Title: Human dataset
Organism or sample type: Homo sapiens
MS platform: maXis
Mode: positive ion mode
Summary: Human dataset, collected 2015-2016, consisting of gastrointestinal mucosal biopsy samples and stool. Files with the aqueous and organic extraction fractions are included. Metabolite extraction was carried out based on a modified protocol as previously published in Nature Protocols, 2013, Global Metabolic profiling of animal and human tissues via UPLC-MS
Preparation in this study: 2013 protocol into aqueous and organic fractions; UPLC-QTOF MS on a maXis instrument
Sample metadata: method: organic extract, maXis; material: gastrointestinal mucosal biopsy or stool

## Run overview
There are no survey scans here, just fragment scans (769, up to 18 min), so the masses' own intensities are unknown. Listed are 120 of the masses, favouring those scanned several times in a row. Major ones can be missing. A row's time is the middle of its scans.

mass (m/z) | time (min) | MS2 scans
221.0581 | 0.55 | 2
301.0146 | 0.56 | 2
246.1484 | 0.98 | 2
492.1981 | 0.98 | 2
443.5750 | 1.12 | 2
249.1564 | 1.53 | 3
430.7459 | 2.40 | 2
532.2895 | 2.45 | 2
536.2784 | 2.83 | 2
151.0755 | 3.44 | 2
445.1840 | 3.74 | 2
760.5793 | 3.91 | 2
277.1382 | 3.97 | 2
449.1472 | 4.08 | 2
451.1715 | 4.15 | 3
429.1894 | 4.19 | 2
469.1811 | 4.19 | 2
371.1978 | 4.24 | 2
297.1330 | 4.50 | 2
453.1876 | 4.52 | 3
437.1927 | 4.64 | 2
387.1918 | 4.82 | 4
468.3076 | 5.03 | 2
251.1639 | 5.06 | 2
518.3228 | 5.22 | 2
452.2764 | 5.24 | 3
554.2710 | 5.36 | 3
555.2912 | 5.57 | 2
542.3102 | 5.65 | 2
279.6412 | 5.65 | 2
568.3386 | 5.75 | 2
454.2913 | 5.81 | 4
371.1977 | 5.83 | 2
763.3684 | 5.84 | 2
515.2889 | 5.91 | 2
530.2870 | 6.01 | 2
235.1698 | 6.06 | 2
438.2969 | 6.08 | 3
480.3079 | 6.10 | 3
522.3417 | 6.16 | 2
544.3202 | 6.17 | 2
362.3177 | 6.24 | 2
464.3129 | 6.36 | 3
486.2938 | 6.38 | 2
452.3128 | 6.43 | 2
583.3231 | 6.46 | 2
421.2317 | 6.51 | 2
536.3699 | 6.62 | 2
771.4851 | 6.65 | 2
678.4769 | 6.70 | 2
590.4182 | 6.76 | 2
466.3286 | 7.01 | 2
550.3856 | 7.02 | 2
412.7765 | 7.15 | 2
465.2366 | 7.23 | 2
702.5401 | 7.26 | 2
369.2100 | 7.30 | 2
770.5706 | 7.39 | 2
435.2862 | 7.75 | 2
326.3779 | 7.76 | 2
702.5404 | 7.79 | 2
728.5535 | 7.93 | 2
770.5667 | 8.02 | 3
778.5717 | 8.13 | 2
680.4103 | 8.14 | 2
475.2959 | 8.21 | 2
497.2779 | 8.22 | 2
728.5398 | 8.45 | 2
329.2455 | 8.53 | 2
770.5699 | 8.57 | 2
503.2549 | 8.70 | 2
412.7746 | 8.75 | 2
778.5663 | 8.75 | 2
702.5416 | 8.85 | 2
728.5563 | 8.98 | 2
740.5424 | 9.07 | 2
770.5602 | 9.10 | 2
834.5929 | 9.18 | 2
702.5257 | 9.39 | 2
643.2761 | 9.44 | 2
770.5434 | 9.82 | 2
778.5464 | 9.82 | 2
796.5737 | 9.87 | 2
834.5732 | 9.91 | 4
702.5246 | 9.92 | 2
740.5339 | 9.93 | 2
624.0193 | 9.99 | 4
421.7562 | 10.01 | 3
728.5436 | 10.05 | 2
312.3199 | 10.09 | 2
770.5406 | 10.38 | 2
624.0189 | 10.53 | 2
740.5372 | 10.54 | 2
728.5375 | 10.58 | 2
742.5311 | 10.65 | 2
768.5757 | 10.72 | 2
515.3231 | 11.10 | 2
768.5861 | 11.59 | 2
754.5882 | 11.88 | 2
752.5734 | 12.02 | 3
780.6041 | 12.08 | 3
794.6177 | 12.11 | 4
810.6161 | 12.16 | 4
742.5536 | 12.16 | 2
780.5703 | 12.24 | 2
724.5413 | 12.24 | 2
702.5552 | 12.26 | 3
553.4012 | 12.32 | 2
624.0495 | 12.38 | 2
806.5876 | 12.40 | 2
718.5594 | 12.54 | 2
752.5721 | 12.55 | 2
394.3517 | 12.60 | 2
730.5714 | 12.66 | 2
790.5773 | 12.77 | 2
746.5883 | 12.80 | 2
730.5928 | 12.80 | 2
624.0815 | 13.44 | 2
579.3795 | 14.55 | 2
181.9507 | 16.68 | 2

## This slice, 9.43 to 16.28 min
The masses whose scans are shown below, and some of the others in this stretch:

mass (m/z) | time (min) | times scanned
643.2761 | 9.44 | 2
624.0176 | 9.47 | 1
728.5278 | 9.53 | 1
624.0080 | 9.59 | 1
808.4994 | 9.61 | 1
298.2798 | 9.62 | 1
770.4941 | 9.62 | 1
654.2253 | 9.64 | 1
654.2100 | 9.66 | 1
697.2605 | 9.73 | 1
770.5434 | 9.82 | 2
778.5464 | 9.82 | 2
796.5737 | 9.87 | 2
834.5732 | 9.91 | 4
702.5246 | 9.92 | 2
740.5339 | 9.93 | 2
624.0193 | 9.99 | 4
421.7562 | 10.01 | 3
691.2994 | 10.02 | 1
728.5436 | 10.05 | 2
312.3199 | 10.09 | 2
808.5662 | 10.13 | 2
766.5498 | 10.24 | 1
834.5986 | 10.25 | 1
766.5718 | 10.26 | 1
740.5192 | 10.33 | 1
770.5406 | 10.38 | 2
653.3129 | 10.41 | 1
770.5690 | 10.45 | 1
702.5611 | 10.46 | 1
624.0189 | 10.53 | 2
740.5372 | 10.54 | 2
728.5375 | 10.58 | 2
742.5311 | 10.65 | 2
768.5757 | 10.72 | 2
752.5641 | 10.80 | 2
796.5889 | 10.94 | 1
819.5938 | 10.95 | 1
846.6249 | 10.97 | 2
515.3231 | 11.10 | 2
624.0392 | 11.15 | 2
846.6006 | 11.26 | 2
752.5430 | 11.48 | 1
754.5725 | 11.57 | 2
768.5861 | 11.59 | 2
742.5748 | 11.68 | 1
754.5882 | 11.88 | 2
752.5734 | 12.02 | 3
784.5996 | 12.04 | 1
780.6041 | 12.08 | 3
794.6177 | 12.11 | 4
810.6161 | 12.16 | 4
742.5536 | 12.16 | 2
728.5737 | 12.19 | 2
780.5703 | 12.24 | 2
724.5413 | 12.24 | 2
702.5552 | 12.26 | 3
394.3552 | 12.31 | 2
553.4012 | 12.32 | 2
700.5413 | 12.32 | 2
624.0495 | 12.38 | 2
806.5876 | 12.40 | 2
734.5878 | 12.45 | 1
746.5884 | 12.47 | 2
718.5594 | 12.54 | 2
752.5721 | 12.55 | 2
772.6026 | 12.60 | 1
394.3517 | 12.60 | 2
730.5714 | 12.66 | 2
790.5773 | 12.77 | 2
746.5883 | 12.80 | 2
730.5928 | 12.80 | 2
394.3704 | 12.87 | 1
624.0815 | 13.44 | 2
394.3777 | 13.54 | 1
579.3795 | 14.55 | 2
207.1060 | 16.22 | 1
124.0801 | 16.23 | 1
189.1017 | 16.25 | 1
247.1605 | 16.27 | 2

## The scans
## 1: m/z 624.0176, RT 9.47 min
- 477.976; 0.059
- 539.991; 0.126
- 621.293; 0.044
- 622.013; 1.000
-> Reads as inorganic or metal-containing ion.

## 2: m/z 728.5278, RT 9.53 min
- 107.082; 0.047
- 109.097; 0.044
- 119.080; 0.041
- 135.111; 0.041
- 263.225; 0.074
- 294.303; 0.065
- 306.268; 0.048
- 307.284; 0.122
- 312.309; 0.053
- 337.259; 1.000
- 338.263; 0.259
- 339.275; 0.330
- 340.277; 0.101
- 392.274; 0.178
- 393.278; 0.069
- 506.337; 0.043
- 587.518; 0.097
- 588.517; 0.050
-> Tentatively the lipid HexCer 32:0;O4 (C38H75NO10, [M+Na]+). Another ion of the same compound would help confirm this.
Peak assignments: 337.259 = C17H37O6+; 392.274 = C21H39NNaO4+; 587.518 = C35H71O6+; 588.517 = C34H70NO6+

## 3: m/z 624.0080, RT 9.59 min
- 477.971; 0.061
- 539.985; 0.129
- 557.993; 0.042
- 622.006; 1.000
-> Reads as inorganic or metal-containing ion.

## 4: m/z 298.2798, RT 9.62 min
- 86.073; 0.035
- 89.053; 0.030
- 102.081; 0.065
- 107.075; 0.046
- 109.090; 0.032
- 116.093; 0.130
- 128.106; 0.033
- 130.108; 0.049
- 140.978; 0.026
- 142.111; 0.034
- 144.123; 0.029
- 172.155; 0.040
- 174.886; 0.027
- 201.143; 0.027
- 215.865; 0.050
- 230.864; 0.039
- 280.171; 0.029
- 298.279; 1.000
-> Unknown.

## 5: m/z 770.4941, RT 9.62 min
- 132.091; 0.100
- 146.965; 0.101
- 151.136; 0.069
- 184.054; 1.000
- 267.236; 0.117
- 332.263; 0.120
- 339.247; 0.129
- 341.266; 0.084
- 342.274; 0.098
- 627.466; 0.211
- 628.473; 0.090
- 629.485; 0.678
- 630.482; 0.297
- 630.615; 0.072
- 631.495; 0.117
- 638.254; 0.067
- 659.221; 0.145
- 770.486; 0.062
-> Tentative composition C41H73NO10P+.

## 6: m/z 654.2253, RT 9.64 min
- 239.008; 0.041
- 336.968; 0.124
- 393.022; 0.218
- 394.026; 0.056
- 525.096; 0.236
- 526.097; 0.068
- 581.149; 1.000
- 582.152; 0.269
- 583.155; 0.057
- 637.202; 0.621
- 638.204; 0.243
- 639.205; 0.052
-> Precursor loses NH3 to 637.202. Tentative formulas, best first: C36H36N3O7S+, score 0.16; C30H35F3N3O10+, score 0.09.

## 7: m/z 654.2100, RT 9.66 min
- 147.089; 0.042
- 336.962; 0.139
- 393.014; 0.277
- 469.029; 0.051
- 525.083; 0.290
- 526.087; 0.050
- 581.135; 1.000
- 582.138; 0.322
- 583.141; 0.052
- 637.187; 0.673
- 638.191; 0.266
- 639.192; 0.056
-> Tentative formulas, best first: C32H36N3O10S+, score 0.41.

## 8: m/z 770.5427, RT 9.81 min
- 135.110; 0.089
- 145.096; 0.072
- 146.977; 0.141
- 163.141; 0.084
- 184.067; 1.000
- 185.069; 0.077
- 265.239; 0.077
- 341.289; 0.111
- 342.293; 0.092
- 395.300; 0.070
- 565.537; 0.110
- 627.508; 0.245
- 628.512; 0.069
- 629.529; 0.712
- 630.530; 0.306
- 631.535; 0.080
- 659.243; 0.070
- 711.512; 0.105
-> Small ions: 145.096 C6H13N2O2+.

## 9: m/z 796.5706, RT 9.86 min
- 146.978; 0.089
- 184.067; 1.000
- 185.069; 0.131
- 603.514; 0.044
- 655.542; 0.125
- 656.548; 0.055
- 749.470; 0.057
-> Tentative composition C48H78NO8+. Much of the strong signal is not assigned to this ion.

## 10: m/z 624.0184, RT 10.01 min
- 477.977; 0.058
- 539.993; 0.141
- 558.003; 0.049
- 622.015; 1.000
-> Reads as inorganic or metal-containing ion.

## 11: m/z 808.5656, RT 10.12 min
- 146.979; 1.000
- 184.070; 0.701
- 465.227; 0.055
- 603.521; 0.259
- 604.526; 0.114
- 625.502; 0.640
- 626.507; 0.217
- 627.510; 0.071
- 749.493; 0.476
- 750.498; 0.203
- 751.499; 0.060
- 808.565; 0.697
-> Tentative composition C42H83NO11P+. This scan alone may not settle the call.
Candidates for C42H82NO11P [M+H]+, with the chance of each: CCCCCCCCCCCCCCCC(=O)OCC(COP(=O)([O-])OCC[N+](C)(C)C)OC(=O)CCCCCCCC1OOC(CCCCCCCC)O1, p=0.28; something else, p=0.72
Peak assignments: 465.227 = C21H38O9P+; 625.502 = C37H69O7+; 749.493 = C39H74O11P+; 808.565 = C42H83NO11P+ precursor

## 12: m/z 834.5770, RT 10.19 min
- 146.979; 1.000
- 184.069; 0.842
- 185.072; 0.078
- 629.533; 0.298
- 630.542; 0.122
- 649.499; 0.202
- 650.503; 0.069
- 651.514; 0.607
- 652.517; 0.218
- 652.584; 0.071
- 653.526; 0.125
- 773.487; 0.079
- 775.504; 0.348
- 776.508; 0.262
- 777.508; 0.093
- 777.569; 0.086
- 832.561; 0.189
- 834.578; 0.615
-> Tentatively the lipid PC 36:2;O3 (C44H84NO11P, [M+H]+). This scan alone may not settle the call.
Peak assignments: 629.533 = C37H73O7+; 630.542 = C40H72NO4+; 649.499 = C39H69O7+; 652.584 = C40H78NO5+; 653.526 = C39H74O5P+; 775.504 = C41H76O11P+; 776.508 = C40H75NO11P+; 834.578 = C44H85NO11P+ precursor

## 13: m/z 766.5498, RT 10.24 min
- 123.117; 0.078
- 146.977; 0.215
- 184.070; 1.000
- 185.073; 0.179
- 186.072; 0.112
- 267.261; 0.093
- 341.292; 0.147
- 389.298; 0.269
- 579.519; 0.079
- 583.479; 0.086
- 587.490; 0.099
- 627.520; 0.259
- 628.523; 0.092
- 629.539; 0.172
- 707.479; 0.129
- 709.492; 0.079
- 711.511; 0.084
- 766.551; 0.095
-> Precursor loses C3H9N to 707.479. Small ions: 123.117 C9H15+.

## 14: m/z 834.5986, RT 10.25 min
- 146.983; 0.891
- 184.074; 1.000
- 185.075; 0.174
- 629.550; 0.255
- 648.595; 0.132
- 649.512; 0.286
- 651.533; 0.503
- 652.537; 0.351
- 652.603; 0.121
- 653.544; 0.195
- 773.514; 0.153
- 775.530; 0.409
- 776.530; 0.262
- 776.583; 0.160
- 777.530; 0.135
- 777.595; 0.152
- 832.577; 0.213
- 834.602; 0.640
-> Tentatively the lipid PC 40:6 (C48H84NO8P, [M+H]+). This scan alone may not settle the call.
Peak assignments: 146.983 = C4H4O4P+; 629.550 = C41H73O4+; 652.537 = C39H75NO4P+; 652.603 = C44H78NO2+; 775.530 = C45H76O8P+; 834.602 = C48H85NO8P+ precursor

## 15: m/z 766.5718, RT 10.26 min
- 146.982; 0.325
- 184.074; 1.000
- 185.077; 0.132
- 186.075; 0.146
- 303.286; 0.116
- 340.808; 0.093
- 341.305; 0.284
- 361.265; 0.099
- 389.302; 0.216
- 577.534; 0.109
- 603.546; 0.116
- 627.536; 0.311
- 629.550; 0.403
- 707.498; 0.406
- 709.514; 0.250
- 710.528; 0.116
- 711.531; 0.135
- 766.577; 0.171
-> Tentative composition C44H81NO7P+.
Peak assignments: 186.075 = C8H12NO4+; 303.286 = C18H39O3+; 341.305 = C21H41O3+; 389.302 = C25H41O3+; 627.536 = C41H71O4+; 629.550 = C41H73O4+; 707.498 = C41H72O7P+; 709.514 = C41H74O7P+; 711.531 = C41H76O7P+; 766.577 = C44H81NO7P+ precursor

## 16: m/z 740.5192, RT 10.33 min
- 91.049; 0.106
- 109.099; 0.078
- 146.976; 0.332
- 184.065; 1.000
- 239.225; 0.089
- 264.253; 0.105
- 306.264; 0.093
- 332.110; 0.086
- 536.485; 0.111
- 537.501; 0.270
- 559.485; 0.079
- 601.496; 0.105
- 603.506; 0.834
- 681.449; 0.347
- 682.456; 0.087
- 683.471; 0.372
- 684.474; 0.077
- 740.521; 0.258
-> Likely formula C41H74NO8P ([M+H]+, ion C41H75NO8P+). This scan alone may not settle the call.
Peak assignments: 306.264 = C16H36NO4+; 536.485 = C37H62NO+; 537.501 = C38H65O+; 601.496 = C35H70O5P+; 681.449 = C38H66O8P+; 740.521 = C41H75NO8P+ precursor

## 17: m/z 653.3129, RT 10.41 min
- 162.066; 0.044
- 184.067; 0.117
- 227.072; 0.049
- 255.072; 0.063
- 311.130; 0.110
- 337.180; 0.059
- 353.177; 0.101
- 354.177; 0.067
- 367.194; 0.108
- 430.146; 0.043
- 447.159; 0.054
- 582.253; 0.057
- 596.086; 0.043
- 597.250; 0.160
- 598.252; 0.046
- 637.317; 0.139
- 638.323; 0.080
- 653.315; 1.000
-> Precursor loses C4H8 to 597.250.

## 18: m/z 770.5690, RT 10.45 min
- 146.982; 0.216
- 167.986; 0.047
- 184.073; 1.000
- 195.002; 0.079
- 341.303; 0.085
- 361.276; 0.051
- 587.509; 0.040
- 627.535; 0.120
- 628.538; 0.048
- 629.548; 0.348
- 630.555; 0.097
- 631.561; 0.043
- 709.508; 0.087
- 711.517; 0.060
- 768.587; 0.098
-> The ion is C43H81NO8P+. Likely class: Glycerophospholipids. This scan alone may not settle the call.
Peak assignments: 341.303 = C21H41O3+; 627.535 = C41H71O4+; 629.548 = C41H73O4+; 630.555 = C37H77NO4P+

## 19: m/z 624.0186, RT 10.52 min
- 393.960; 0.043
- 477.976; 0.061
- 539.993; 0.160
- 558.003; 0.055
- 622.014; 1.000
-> Reads as inorganic or metal-containing ion.

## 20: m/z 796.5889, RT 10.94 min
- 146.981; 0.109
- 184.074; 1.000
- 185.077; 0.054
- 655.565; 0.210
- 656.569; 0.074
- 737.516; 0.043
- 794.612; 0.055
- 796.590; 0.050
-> The ion is C45H83NO8P+. Likely class: Glycerophospholipids.
Peak assignments: 655.565 = C43H75O4+; 796.590 = C45H83NO8P+ precursor

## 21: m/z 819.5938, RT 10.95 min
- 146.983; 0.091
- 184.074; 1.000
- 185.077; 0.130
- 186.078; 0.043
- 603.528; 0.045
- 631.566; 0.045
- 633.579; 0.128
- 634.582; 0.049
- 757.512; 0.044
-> Tentatively the lipid PC 36:2;O2 (C44H84NO10P, [M+H]+). What was isolated is the M+1 isotope of that ion.

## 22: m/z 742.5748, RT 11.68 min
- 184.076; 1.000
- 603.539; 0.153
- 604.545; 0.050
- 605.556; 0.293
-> Probably PC O-34:3, C42H80NO7P, as [M+H]+.

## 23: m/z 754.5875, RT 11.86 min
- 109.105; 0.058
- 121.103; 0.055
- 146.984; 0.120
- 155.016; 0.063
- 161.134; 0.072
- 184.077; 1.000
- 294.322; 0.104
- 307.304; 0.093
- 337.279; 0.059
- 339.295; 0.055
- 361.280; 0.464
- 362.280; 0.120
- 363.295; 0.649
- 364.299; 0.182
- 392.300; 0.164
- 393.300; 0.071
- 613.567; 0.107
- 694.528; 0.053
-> Tentative composition C41H83N2NaO6P+. What was isolated is the M+1 isotope of that ion.

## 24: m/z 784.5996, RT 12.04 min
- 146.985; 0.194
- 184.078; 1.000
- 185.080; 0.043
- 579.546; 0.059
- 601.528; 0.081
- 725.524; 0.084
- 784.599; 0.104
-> Tentative composition C48H82NO7+. Another ion of the same compound would help confirm this. Much of the strong signal is not assigned to this ion.

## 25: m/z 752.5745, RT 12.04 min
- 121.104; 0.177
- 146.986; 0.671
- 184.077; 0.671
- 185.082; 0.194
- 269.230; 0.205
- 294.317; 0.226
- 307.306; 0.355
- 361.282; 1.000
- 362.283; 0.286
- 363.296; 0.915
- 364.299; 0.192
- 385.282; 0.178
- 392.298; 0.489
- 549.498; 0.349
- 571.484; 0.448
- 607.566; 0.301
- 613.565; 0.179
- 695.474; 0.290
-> Precursor loses C8H13NO5 to 549.498.

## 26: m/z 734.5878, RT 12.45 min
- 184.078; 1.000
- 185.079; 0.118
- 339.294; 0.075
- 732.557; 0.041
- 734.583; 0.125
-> Tentative composition C44H80NO7+. Much of the strong signal is not assigned to this ion.

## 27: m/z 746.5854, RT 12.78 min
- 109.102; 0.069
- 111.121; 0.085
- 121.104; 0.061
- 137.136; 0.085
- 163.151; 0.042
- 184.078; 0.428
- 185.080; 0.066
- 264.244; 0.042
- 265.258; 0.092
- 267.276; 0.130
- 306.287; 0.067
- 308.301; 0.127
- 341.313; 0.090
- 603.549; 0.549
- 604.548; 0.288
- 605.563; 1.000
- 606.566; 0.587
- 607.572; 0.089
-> Precursor loses C2H8NO4P to 605.563. Small ions: 109.102 C8H13+.

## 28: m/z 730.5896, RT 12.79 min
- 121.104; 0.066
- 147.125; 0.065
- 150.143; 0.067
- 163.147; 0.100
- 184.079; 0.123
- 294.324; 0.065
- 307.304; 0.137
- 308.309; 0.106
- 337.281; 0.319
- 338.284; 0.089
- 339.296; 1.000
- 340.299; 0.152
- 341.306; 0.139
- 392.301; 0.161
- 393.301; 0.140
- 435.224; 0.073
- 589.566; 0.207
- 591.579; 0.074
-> Small ions: 163.147 C12H19+, 147.125 C5H15N4O+.

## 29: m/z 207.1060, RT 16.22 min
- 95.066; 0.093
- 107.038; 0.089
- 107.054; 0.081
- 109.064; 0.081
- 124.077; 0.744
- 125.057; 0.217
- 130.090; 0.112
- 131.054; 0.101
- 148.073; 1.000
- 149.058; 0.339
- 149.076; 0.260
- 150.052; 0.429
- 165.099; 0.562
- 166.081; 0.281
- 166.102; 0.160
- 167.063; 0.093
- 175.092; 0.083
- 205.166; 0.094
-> Unassigned.

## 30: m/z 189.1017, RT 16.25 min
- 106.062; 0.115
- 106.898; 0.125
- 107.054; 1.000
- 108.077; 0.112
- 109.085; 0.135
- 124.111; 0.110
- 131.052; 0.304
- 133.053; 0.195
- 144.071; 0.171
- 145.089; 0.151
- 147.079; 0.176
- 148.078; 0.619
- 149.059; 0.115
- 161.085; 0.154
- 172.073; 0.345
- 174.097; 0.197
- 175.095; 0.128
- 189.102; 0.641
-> Tentative composition C11H13N2O+. Much of the strong signal is not assigned to this ion.

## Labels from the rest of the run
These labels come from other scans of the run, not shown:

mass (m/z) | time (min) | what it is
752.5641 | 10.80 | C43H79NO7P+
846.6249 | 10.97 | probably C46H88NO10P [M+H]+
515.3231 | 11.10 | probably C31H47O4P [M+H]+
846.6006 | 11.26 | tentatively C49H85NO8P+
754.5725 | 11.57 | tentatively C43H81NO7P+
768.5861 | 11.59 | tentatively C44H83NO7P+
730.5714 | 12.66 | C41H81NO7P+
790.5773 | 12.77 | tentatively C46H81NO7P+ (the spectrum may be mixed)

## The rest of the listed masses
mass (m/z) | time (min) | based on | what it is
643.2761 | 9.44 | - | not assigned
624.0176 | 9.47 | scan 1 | probably an inorganic or metal-containing ion
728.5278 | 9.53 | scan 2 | tentatively HexCer 32:0;O4, C38H75NO10 [M+Na]+
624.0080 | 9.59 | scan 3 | probably an inorganic or metal-containing ion
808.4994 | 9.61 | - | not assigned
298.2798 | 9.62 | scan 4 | not assigned
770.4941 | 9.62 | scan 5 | tentatively C41H73NO10P+
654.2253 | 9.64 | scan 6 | not assigned
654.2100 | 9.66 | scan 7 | not assigned
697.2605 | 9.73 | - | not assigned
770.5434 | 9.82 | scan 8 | not assigned
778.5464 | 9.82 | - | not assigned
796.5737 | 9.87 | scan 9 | tentatively C48H78NO8+ (the spectrum may be mixed)
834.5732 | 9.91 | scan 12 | tentatively PC 36:2;O3, C44H84NO11P [M+H]+
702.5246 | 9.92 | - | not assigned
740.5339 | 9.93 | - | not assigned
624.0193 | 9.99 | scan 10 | probably an inorganic or metal-containing ion
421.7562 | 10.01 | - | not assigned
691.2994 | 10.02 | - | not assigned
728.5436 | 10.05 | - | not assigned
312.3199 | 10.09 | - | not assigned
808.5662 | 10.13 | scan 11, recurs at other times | tentatively C42H83NO11P+ (perhaps background, or a peak's tail)
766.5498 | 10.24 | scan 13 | not assigned
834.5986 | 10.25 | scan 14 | tentatively PC 40:6, C48H84NO8P [M+H]+
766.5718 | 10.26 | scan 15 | tentatively C44H81NO7P+
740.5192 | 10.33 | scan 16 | probably C41H74NO8P [M+H]+
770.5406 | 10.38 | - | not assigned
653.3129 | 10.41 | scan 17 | not assigned
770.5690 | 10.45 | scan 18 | probably C43H81NO8P+
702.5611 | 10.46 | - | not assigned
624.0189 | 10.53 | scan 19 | probably an inorganic or metal-containing ion
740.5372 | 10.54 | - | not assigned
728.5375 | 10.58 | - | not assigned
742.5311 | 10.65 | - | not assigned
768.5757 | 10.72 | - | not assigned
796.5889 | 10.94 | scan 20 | C45H83NO8P+
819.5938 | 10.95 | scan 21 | perhaps an isotope peak of C44H85NO10P+
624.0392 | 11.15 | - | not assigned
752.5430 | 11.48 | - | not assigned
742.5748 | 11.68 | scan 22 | likely PC O-34:3, C42H80NO7P [M+H]+
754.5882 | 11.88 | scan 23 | perhaps an isotope peak of C41H83N2NaO6P+
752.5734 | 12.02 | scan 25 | not assigned
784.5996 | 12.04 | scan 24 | tentatively C48H82NO7+ (the spectrum may be mixed)
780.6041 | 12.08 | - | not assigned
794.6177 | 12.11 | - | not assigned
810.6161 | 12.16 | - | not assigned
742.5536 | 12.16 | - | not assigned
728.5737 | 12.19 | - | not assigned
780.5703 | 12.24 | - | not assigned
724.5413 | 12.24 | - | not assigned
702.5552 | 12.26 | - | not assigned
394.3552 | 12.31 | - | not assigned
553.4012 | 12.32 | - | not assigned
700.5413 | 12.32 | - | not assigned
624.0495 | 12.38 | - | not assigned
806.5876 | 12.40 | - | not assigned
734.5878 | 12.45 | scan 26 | tentatively C44H80NO7+ (the spectrum may be mixed)
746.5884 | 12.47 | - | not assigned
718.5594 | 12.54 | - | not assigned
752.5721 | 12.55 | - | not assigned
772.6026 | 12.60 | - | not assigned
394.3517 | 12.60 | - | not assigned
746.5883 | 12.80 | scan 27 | not assigned
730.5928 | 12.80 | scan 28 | not assigned
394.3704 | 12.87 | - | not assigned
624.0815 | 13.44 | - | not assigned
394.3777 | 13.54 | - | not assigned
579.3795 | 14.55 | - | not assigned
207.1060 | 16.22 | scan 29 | not assigned
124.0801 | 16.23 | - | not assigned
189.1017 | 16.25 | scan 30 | tentatively C11H13N2O+ (the spectrum may be mixed)
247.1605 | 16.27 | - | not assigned